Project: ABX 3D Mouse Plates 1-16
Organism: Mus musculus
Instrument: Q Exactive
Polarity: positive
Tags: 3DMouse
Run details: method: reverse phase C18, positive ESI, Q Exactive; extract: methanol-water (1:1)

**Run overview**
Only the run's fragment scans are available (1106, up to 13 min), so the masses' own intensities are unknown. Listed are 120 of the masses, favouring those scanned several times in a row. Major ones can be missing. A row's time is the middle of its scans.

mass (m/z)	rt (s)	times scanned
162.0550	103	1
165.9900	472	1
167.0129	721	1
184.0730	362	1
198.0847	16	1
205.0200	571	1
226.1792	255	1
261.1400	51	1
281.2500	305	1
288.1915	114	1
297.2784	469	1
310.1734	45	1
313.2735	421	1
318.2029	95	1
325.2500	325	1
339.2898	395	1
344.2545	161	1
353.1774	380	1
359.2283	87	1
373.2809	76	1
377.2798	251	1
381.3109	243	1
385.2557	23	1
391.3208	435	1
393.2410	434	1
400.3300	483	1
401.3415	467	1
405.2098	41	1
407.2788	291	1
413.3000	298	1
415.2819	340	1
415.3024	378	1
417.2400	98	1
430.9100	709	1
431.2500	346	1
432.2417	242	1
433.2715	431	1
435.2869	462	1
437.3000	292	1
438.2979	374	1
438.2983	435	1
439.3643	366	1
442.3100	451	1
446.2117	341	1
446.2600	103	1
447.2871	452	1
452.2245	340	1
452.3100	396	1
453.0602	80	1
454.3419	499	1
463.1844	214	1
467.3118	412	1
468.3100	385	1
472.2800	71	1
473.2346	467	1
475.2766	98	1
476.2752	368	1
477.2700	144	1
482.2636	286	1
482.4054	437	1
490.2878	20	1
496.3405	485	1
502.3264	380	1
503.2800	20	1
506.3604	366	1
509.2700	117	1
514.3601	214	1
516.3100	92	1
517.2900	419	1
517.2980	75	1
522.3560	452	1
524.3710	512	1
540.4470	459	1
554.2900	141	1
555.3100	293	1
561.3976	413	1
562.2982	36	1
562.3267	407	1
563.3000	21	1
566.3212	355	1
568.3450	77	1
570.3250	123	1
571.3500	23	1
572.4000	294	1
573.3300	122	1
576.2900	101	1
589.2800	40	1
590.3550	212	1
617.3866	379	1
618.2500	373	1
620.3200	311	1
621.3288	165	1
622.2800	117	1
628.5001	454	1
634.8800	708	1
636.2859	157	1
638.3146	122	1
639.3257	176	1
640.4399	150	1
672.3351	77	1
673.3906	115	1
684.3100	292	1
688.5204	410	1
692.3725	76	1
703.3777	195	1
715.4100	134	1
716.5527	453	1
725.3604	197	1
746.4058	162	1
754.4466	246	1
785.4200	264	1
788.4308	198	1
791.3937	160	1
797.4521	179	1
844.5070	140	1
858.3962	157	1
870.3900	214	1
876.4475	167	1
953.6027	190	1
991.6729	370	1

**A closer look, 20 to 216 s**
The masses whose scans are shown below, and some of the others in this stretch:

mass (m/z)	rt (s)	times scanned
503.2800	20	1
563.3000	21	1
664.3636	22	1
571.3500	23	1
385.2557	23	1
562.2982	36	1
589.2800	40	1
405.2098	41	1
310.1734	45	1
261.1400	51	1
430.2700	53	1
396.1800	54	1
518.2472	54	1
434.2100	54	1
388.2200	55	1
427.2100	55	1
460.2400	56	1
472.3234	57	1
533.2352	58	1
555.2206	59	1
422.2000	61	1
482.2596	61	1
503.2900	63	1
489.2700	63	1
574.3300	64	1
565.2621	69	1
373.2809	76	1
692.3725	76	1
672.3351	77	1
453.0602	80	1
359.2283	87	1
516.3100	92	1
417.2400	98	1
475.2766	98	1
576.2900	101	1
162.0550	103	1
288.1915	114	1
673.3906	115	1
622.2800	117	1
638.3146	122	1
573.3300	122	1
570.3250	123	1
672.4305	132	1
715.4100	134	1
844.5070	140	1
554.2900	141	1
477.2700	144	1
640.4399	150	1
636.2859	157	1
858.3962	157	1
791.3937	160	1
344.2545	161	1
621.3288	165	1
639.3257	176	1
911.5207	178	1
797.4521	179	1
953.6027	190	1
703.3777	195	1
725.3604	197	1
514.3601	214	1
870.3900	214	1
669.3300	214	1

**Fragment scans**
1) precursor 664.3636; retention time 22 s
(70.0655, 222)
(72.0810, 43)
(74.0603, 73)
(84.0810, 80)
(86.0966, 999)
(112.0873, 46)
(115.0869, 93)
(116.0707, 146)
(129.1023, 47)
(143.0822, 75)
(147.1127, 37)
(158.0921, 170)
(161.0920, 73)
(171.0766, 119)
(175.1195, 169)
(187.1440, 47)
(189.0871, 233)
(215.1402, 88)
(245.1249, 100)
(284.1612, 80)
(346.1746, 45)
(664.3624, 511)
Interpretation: By mass alone: 171.0766 C7H11N2O3+, 161.0920 C6H13N2O3+, 158.0921 C6H12N3O2+, 116.0707 C5H10NO2+, 115.0869 C5H11N2O+, 86.0966 C5H12N+, 84.0810 C5H10N+, 74.0603 C3H8NO+, 70.0655 C4H8N+. Commonly read as 86.0966 (leucine or isoleucine immonium), 70.0655 (proline immonium), though other structures fit.

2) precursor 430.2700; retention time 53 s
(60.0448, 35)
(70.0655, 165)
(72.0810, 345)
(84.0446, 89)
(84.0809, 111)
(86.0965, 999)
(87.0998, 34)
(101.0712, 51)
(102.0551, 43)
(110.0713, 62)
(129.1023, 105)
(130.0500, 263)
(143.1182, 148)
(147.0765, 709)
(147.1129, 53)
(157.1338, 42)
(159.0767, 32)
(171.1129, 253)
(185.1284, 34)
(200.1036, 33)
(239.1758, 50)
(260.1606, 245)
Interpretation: Ranked ion formulas (unconfirmed): C24H36N3O4+, score 0.53. The first would be C24H35N3O4 as [M+H]+. If C24H36N3O4+: assigned product ions: 260.1606 C11H22N3O4+, 239.1758 C13H23N2O2+, 171.1129 C8H15N2O2+, 157.1338 C8H17N2O+, 147.1129 C6H15N2O2+, 147.0765 C5H11N2O3+, 143.1182 C7H15N2O+, 130.0500 C5H8NO3+, 110.0713 C5H8N3+, 102.0551 C4H8NO2+, 101.0712 C4H9N2O+, 86.0965 C5H12N+, 84.0809 C5H10N+, 84.0446 C4H6NO+, 72.0810 C4H10N+, 70.0655 C4H8N+.

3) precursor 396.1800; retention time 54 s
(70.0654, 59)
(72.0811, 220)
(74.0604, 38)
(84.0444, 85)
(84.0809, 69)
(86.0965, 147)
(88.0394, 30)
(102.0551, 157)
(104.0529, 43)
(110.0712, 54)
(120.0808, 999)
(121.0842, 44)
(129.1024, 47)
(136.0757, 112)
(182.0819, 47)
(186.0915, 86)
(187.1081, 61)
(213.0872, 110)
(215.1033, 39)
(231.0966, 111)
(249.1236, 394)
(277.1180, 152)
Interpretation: Ranked ion formulas (unconfirmed): C15H30N3O7S+, score 0.72. The first would be C15H29N3O7S as [M+H]+. If C15H30N3O7S+: assigned ions: 277.1180 C14H17N2O4+, 249.1236 C13H17N2O3+, 213.0872 C9H13N2O4+, 187.1081 C8H15N2O3+, 186.0915 C12H12NO+, 182.0819 C9H12NO3+, 136.0757 C8H10NO+, 120.0808 C8H10N+, 110.0712 C5H8N3+, 104.0529 C4H10NS+, 102.0551 C4H8NO2+, 86.0965 C5H12N+, 84.0809 C5H10N+, 84.0444 C4H6NO+, 72.0811 C4H10N+, 70.0654 C4H8N+.

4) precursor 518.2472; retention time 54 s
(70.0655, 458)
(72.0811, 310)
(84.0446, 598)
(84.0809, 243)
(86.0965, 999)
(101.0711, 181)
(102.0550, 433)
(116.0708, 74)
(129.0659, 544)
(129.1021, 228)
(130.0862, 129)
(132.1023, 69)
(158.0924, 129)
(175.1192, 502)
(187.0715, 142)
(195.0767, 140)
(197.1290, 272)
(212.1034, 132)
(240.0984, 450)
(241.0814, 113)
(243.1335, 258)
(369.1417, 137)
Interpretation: Ion C21H36N5O10+, likely [M+H]+ of C21H35N5O10; structure open. Estimated probability 0.71.
Annotated peaks: 70.0655 C4H8N+; 72.0811 C4H10N+; 84.0446 C4H6NO+; 84.0809 C5H10N+; 86.0965 C5H12N+; 101.0711 C4H9N2O+; 102.0550 C4H8NO2+; 116.0708 C5H10NO2+; 129.0659 C5H9N2O2+; 130.0862 C6H12NO2+; 132.1023 C6H14NO2+; 158.0924 C6H12N3O2+; 175.1192 C6H15N4O2+; 187.0715 C7H11N2O4+; 195.0767 C9H11N2O3+; 197.1290 C10H17N2O2+; 212.1034 C9H14N3O3+; 240.0984 C10H14N3O4+; 241.0814 C10H13N2O5+; 243.1335 C11H19N2O4+; 369.1417 C15H21N4O7+

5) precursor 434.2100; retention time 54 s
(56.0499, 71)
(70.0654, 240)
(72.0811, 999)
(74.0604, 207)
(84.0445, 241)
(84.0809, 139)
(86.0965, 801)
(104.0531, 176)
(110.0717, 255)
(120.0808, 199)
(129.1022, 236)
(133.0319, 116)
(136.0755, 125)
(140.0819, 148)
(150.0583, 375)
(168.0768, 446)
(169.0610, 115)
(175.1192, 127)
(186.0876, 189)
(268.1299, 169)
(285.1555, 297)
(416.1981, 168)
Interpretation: By mass alone: 169.0610 C7H9N2O3+, 168.0768 C7H10N3O2+, 140.0819 C6H10N3O+, 120.0808 C8H10N+, 86.0965 C5H12N+, 84.0809 C5H10N+, 84.0445 C4H6NO+, 74.0604 C3H8NO+, 72.0811 C4H10N+, 70.0654 C4H8N+, 56.0499 C3H6N+. Commonly read as 120.0808 (phenylalanine immonium), 86.0965 (leucine or isoleucine immonium), 84.0445 (glutamate or glutamine fragment), though other structures fit. Ranked ion formulas (unconfirmed): C22H32N3O4S+, score 0.39.

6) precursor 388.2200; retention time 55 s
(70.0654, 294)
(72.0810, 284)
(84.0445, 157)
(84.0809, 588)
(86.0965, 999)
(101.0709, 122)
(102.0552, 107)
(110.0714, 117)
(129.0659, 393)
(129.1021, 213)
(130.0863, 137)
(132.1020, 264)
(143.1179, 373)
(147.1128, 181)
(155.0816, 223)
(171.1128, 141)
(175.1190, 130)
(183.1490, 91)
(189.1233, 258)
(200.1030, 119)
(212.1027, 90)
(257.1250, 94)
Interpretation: Ion C16H30N5O6+, likely [M+H]+ of C16H29N5O6; structure open. Estimated probability 0.88. Likely class: Polypeptides.
Annotated peaks: 70.0654 C4H8N+; 72.0810 C4H10N+; 84.0445 C4H6NO+; 84.0809 C5H10N+; 86.0965 C5H12N+; 101.0709 C4H9N2O+; 102.0552 C4H8NO2+; 110.0714 C5H8N3+; 129.0659 C5H9N2O2+; 130.0863 C6H12NO2+; 132.1020 C6H14NO2+; 143.1179 C7H15N2O+; 147.1128 C6H15N2O2+; 155.0816 C7H11N2O2+; 171.1128 C8H15N2O2+; 175.1190 C6H15N4O2+; 183.1490 C10H19N2O+; 189.1233 C8H17N2O3+; 200.1030 C8H14N3O3+; 212.1027 C9H14N3O3+; 257.1250 C10H17N4O4+

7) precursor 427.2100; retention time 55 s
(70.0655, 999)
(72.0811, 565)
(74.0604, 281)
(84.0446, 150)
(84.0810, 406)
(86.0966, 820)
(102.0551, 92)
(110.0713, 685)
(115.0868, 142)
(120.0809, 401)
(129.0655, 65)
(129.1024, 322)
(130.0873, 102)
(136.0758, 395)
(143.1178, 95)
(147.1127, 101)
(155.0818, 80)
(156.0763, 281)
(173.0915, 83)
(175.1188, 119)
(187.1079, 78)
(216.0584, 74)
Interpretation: By mass alone: 173.0915 C7H13N2O3+, 156.0763 C6H10N3O2+, 155.0818 C7H11N2O2+, 147.1127 C6H15N2O2+, 136.0758 C8H10NO+, 129.0655 C5H9N2O2+, 120.0809 C8H10N+, 115.0868 C5H11N2O+, 110.0713 C5H8N3+, 102.0551 C4H8NO2+, 86.0966 C5H12N+, 84.0810 C5H10N+, 84.0446 C4H6NO+, 74.0604 C3H8NO+, 72.0811 C4H10N+, 70.0655 C4H8N+. Commonly read as 136.0758 (tyrosine immonium), 120.0809 (phenylalanine immonium), 110.0713 (histidine immonium), though other structures fit.

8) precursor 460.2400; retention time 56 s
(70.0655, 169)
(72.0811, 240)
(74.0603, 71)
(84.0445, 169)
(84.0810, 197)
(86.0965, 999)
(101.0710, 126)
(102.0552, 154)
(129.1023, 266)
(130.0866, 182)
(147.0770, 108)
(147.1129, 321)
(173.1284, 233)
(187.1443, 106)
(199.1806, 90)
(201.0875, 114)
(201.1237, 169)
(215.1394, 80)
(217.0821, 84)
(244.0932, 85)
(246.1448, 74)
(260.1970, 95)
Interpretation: Ion C19H34N5O8+, likely [M+H]+ of C19H33N5O8; structure open. Estimated probability 0.89.
Annotated peaks: 70.0655 C4H8N+; 72.0811 C4H10N+; 74.0603 C3H8NO+; 84.0445 C4H6NO+; 84.0810 C5H10N+; 86.0965 C5H12N+; 101.0710 C4H9N2O+; 102.0552 C4H8NO2+; 130.0866 C6H12NO2+; 147.0770 C5H11N2O3+; 147.1129 C6H15N2O2+; 173.1284 C8H17N2O2+; 187.1443 C9H19N2O2+; 199.1806 C11H23N2O+; 201.0875 C8H13N2O4+; 201.1237 C9H17N2O3+; 215.1394 C10H19N2O3+; 217.0821 C8H13N2O5+; 244.0932 C9H14N3O5+; 246.1448 C10H20N3O4+; 260.1970 C12H26N3O3+

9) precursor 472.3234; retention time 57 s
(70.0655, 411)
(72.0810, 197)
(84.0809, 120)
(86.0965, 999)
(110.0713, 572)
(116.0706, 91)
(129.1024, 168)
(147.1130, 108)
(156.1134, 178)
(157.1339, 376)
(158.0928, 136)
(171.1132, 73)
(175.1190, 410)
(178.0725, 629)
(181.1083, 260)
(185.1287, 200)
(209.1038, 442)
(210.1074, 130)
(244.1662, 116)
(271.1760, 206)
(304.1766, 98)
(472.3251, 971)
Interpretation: Ion C21H42N7O5+, likely [M+H]+ of C21H41N7O5; structure open. Estimated probability 0.87. Likely class: Polypeptides. This scan alone may not settle the call.
Annotated peaks: 70.0655 C4H8N+; 72.0810 C4H10N+; 84.0809 C5H10N+; 86.0965 C5H12N+; 110.0713 C5H8N3+; 116.0706 C5H10NO2+; 147.1130 C6H15N2O2+; 156.1134 C7H14N3O+; 157.1339 C8H17N2O+; 158.0928 C6H12N3O2+; 171.1132 C8H15N2O2+; 175.1190 C6H15N4O2+; 178.0725 C7H8N5O+; 181.1083 C8H13N4O+; 185.1287 C9H17N2O2+; 209.1038 C9H13N4O2+; 244.1662 C11H22N3O3+; 271.1760 C12H23N4O3+; 472.3251 C21H42N7O5+ precursor

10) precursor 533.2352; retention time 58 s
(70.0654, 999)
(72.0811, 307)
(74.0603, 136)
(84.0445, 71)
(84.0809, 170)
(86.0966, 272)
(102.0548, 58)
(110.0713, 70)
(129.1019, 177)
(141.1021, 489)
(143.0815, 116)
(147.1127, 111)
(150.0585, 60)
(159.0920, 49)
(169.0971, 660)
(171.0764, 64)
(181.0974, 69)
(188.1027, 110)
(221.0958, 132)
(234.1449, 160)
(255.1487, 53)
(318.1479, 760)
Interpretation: Ion C21H37N6O8S+, likely [M+H]+ of C21H36N6O8S; structure open. Estimated probability 0.74.
Annotated peaks: 70.0654 C4H8N+; 72.0811 C4H10N+; 74.0603 C3H8NO+; 84.0445 C4H6NO+; 84.0809 C5H10N+; 86.0966 C5H12N+; 102.0548 C4H8NO2+; 110.0713 C5H8N3+; 141.1021 C7H13N2O+; 143.0815 C6H11N2O2+; 147.1127 C6H15N2O2+; 150.0585 C5H12NO2S+; 159.0920 C10H11N2+; 169.0971 C8H13N2O2+; 171.0764 C7H11N2O3+; 181.0974 C9H13N2O2+; 188.1027 C7H14N3O3+; 234.1449 C9H20N3O4+; 318.1479 C13H24N3O4S+
Candidates for C21H36N6O8S [M+H]+, with the chance of each: 11% CSCCC(NC(=O)C(C)NC(=O)C1CCCN1C(=O)C(NC(=O)C(N)CC(N)=O)C(C)O)C(=O)O (in silico); 89% none of these

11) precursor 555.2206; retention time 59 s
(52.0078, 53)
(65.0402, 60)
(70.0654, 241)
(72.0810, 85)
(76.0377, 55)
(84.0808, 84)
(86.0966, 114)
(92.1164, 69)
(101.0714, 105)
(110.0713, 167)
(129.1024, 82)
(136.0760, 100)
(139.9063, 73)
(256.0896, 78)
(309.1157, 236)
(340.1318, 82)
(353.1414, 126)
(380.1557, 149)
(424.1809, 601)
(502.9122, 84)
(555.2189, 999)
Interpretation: Ion C21H36N6NaO8S+, likely [M+Na]+ of C21H36N6O8S; structure open. Estimated probability 0.90. Likely class: Polypeptides. This scan alone may not settle the call.
Annotated peaks: 70.0654 C4H8N+; 72.0810 C4H10N+; 84.0808 C5H10N+; 86.0966 C5H12N+; 101.0714 C4H9N2O+; 110.0713 C5H8N3+; 136.0760 C8H10NO+; 424.1809 C16H27N5NaO7+; 555.2189 C21H36N6NaO8S+ precursor
Candidates for C21H36N6O8S [M+Na]+, with the chance of each: 12% CSCCC(NC(=O)C(C)NC(=O)C1CCCN1C(=O)C(NC(=O)C(N)CC(N)=O)C(C)O)C(=O)O (in silico); 88% none of these

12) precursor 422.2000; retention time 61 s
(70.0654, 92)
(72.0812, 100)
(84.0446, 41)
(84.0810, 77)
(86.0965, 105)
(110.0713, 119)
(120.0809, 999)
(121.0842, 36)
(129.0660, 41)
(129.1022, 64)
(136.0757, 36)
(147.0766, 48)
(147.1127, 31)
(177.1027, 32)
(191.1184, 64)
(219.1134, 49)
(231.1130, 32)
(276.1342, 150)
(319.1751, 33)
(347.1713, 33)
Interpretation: By mass alone: 120.0809 C8H10N+, 110.0713 C5H8N3+, 86.0965 C5H12N+, 84.0810 C5H10N+, 72.0812 C4H10N+, 70.0654 C4H8N+. Commonly read as 120.0809 (phenylalanine immonium), though other structures fit.

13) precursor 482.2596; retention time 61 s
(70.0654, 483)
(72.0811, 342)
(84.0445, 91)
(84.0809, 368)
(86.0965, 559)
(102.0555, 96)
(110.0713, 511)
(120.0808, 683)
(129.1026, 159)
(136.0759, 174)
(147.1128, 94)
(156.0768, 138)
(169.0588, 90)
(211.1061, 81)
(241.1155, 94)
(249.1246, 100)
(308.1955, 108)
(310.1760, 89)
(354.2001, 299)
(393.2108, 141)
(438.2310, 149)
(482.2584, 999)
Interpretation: Best ion formula, uncertain: C20H37N5NaO7+. Estimated probability 0.75.
Annotated peaks: 70.0654 C4H8N+; 72.0811 C4H10N+; 84.0445 C4H6NO+; 84.0809 C5H10N+; 86.0965 C5H12N+; 102.0555 C4H8NO2+; 110.0713 C5H8N3+; 120.0808 C8H10N+; 136.0759 C8H10NO+; 147.1128 C6H15N2O2+; 156.0768 C6H10N3O2+; 169.0588 C5H10N2NaO3+; 211.1061 C8H16N2NaO3+; 308.1955 C14H27N3NaO3+; 310.1760 C15H24N3O4+; 393.2108 C17H30N4NaO5+; 438.2310 C18H33N5NaO6+; 482.2584 C20H37N5NaO7+ precursor

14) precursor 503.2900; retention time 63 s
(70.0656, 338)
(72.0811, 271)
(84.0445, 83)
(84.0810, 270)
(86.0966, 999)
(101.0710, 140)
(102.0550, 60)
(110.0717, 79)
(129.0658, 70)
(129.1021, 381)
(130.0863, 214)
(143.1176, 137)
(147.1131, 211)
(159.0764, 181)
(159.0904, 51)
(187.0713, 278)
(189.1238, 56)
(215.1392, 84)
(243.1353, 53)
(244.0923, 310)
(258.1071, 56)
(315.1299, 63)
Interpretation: By mass alone: 159.0764 C6H11N2O3+, 147.1131 C6H15N2O2+, 130.0863 C6H12NO2+, 129.0658 C5H9N2O2+, 102.0550 C4H8NO2+, 101.0710 C4H9N2O+, 86.0966 C5H12N+, 84.0810 C5H10N+, 84.0445 C4H6NO+, 72.0811 C4H10N+, 70.0656 C4H8N+. Commonly read as 86.0966 (leucine or isoleucine immonium), 84.0810 (lysine or pipecolate immonium), 70.0656 (proline immonium), though other structures fit. Ranked ion formulas (unconfirmed): C23H43N4O6S+, score 0.17.

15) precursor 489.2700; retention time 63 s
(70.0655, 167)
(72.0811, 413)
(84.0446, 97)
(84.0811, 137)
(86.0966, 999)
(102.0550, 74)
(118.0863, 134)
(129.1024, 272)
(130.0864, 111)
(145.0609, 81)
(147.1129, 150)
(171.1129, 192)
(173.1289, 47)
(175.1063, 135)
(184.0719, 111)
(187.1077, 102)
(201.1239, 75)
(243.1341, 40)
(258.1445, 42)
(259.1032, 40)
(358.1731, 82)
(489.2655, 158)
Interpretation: By mass alone: 171.1129 C8H15N2O2+, 147.1129 C6H15N2O2+, 145.0609 C5H9N2O3+, 130.0864 C6H12NO2+, 118.0863 C5H12NO2+, 102.0550 C4H8NO2+, 86.0966 C5H12N+, 84.0811 C5H10N+, 84.0446 C4H6NO+, 72.0811 C4H10N+, 70.0655 C4H8N+. Commonly read as 70.0655 (proline immonium), though other structures fit. Ranked ion formulas (unconfirmed): C25H37N4O6+, score 0.09.

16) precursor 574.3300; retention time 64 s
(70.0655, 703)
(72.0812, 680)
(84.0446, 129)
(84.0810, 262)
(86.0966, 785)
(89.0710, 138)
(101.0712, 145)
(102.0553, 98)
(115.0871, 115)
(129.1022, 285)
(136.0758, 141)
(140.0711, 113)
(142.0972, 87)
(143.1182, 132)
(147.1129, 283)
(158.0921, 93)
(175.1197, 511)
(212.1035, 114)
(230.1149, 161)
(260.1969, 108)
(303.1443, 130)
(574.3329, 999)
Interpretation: By mass alone: 158.0921 C6H12N3O2+, 147.1129 C6H15N2O2+, 143.1182 C7H15N2O+, 142.0972 C6H12N3O+, 140.0711 C7H10NO2+, 136.0758 C8H10NO+, 115.0871 C5H11N2O+, 102.0553 C4H8NO2+, 101.0712 C4H9N2O+, 89.0710 C3H9N2O+, 86.0966 C5H12N+, 84.0810 C5H10N+, 84.0446 C4H6NO+, 72.0812 C4H10N+, 70.0655 C4H8N+. Commonly read as 136.0758 (tyrosine immonium), 86.0966 (leucine or isoleucine immonium), 84.0810 (lysine or pipecolate immonium), though other structures fit.

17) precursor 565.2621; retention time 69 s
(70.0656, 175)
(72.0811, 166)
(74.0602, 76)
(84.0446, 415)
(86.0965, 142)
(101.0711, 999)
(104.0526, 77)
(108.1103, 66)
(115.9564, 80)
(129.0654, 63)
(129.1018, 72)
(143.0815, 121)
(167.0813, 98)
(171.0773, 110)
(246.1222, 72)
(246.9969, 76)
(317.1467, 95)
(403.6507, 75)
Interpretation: By mass alone: 143.0815 C6H11N2O2+, 129.0654 C5H9N2O2+, 101.0711 C4H9N2O+, 86.0965 C5H12N+, 84.0446 C4H6NO+, 74.0602 C3H8NO+, 72.0811 C4H10N+, 70.0656 C4H8N+. Commonly read as 84.0446 (glutamate or glutamine fragment), 70.0656 (proline immonium), though other structures fit.

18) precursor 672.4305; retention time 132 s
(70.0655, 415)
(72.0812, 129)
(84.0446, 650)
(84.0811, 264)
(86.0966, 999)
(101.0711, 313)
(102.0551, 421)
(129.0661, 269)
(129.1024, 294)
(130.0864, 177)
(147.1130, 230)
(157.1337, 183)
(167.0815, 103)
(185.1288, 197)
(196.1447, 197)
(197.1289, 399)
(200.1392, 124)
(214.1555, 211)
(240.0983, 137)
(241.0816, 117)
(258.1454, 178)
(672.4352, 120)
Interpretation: Ion C31H58N7O9+, likely [M+H]+ of C31H57N7O9; structure open. Estimated probability 0.85. Likely class: Carboxylic acids and derivatives. This scan alone may not settle the call.
Annotated peaks: 70.0655 C4H8N+; 72.0812 C4H10N+; 84.0446 C4H6NO+; 84.0811 C5H10N+; 86.0966 C5H12N+; 101.0711 C4H9N2O+; 102.0551 C4H8NO2+; 129.0661 C5H9N2O2+; 130.0864 C6H12NO2+; 147.1130 C6H15N2O2+; 157.1337 C8H17N2O+; 167.0815 C8H11N2O2+; 185.1288 C9H17N2O2+; 196.1447 C10H18N3O+; 197.1289 C10H17N2O2+; 200.1392 C9H18N3O2+; 214.1555 C10H20N3O2+; 240.0983 C10H14N3O4+; 241.0816 C10H13N2O5+; 672.4352 C31H58N7O9+ precursor

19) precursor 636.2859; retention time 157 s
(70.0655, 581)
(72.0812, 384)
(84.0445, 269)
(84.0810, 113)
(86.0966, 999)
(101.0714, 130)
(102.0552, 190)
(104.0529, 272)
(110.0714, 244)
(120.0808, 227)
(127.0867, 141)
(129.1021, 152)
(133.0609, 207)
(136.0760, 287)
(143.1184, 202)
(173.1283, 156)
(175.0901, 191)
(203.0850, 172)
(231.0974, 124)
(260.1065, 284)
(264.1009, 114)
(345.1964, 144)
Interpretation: Best ion formula, uncertain: C27H43N5NaO11+. This ion alone may not settle the call. Estimated probability 0.75.
Annotated peaks: 70.0655 C4H8N+; 72.0812 C4H10N+; 84.0445 C4H6NO+; 84.0810 C5H10N+; 86.0966 C5H12N+; 101.0714 C4H9N2O+; 102.0552 C4H8NO2+; 110.0714 C5H8N3+; 120.0808 C8H10N+; 127.0867 C6H11N2O+; 133.0609 C4H9N2O3+; 136.0760 C8H10NO+; 143.1184 C7H15N2O+; 173.1283 C8H17N2O2+; 203.0850 C16H11+; 231.0974 C9H15N2O5+; 260.1065 C18H14NO+; 345.1964 C23H25N2O+

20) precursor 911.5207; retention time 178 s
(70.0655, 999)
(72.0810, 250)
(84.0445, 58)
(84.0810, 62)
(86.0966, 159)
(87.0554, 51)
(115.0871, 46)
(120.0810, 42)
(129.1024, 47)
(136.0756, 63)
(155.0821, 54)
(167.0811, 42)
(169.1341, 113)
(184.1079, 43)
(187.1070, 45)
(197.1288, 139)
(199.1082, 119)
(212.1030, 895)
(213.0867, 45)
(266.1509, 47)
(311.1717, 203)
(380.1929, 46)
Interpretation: By mass alone: 169.1341 C9H17N2O+, 155.0821 C7H11N2O2+, 87.0554 C3H7N2O+, 86.0966 C5H12N+, 84.0810 C5H10N+, 84.0445 C4H6NO+, 72.0810 C4H10N+, 70.0655 C4H8N+. Commonly read as 86.0966 (leucine or isoleucine immonium), 70.0655 (proline immonium), though other structures fit.

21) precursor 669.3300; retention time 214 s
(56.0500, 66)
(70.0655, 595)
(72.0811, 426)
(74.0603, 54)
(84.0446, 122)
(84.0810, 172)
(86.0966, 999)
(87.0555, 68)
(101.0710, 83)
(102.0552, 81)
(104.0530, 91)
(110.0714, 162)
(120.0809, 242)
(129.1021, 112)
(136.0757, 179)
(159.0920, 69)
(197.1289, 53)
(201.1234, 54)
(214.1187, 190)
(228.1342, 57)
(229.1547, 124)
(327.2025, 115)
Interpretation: By mass alone: 159.0920 C10H11N2+, 136.0757 C8H10NO+, 120.0809 C8H10N+, 110.0714 C5H8N3+, 102.0552 C4H8NO2+, 101.0710 C4H9N2O+, 87.0555 C3H7N2O+, 86.0966 C5H12N+, 84.0810 C5H10N+, 84.0446 C4H6NO+, 74.0603 C3H8NO+, 72.0811 C4H10N+, 70.0655 C4H8N+, 56.0500 C3H6N+. Commonly read as 136.0757 (tyrosine immonium), 120.0809 (phenylalanine immonium), 110.0714 (histidine immonium), though other structures fit.

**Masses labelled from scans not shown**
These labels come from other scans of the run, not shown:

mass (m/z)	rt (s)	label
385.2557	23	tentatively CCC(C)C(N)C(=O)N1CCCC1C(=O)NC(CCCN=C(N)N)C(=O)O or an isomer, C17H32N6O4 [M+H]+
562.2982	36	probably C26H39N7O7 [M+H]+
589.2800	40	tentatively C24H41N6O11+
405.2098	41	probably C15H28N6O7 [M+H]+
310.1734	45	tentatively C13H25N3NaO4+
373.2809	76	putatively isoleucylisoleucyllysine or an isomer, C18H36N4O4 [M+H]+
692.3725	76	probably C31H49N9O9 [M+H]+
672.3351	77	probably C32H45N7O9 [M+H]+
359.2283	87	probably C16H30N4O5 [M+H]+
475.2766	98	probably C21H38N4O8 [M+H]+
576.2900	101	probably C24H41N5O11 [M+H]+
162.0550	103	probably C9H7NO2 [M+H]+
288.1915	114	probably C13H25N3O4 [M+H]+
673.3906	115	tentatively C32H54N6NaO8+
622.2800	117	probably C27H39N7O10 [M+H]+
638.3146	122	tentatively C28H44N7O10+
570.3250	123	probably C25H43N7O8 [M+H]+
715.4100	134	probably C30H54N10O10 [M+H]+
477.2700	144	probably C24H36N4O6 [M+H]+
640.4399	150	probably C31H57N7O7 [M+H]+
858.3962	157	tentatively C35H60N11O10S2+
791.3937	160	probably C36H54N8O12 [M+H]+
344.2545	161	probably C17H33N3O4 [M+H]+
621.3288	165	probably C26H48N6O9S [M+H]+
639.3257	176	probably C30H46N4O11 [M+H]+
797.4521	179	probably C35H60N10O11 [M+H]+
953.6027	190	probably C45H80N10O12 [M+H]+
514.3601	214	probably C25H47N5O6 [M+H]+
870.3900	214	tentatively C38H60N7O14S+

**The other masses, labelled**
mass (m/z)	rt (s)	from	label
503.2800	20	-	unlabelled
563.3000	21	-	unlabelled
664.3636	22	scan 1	unlabelled
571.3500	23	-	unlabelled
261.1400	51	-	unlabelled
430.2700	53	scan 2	unlabelled
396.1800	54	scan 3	unlabelled
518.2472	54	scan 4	probably C21H35N5O10 [M+H]+
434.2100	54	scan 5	unlabelled
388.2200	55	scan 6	probably C16H29N5O6 [M+H]+
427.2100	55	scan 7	unlabelled
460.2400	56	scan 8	probably C19H33N5O8 [M+H]+
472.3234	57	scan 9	probably C21H41N7O5 [M+H]+
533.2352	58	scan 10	probably C21H36N6O8S [M+H]+
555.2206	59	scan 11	probably C21H36N6O8S [M+Na]+
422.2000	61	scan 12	unlabelled
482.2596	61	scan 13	tentatively C20H37N5NaO7+
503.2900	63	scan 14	unlabelled
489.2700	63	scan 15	unlabelled
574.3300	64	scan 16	unlabelled
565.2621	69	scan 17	unlabelled
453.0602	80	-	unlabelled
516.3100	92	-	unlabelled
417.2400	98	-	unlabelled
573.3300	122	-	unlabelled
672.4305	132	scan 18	probably C31H57N7O9 [M+H]+
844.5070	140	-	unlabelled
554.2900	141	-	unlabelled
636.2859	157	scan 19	tentatively C27H43N5NaO11+
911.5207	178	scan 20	unlabelled
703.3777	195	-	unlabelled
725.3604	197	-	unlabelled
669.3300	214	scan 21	unlabelled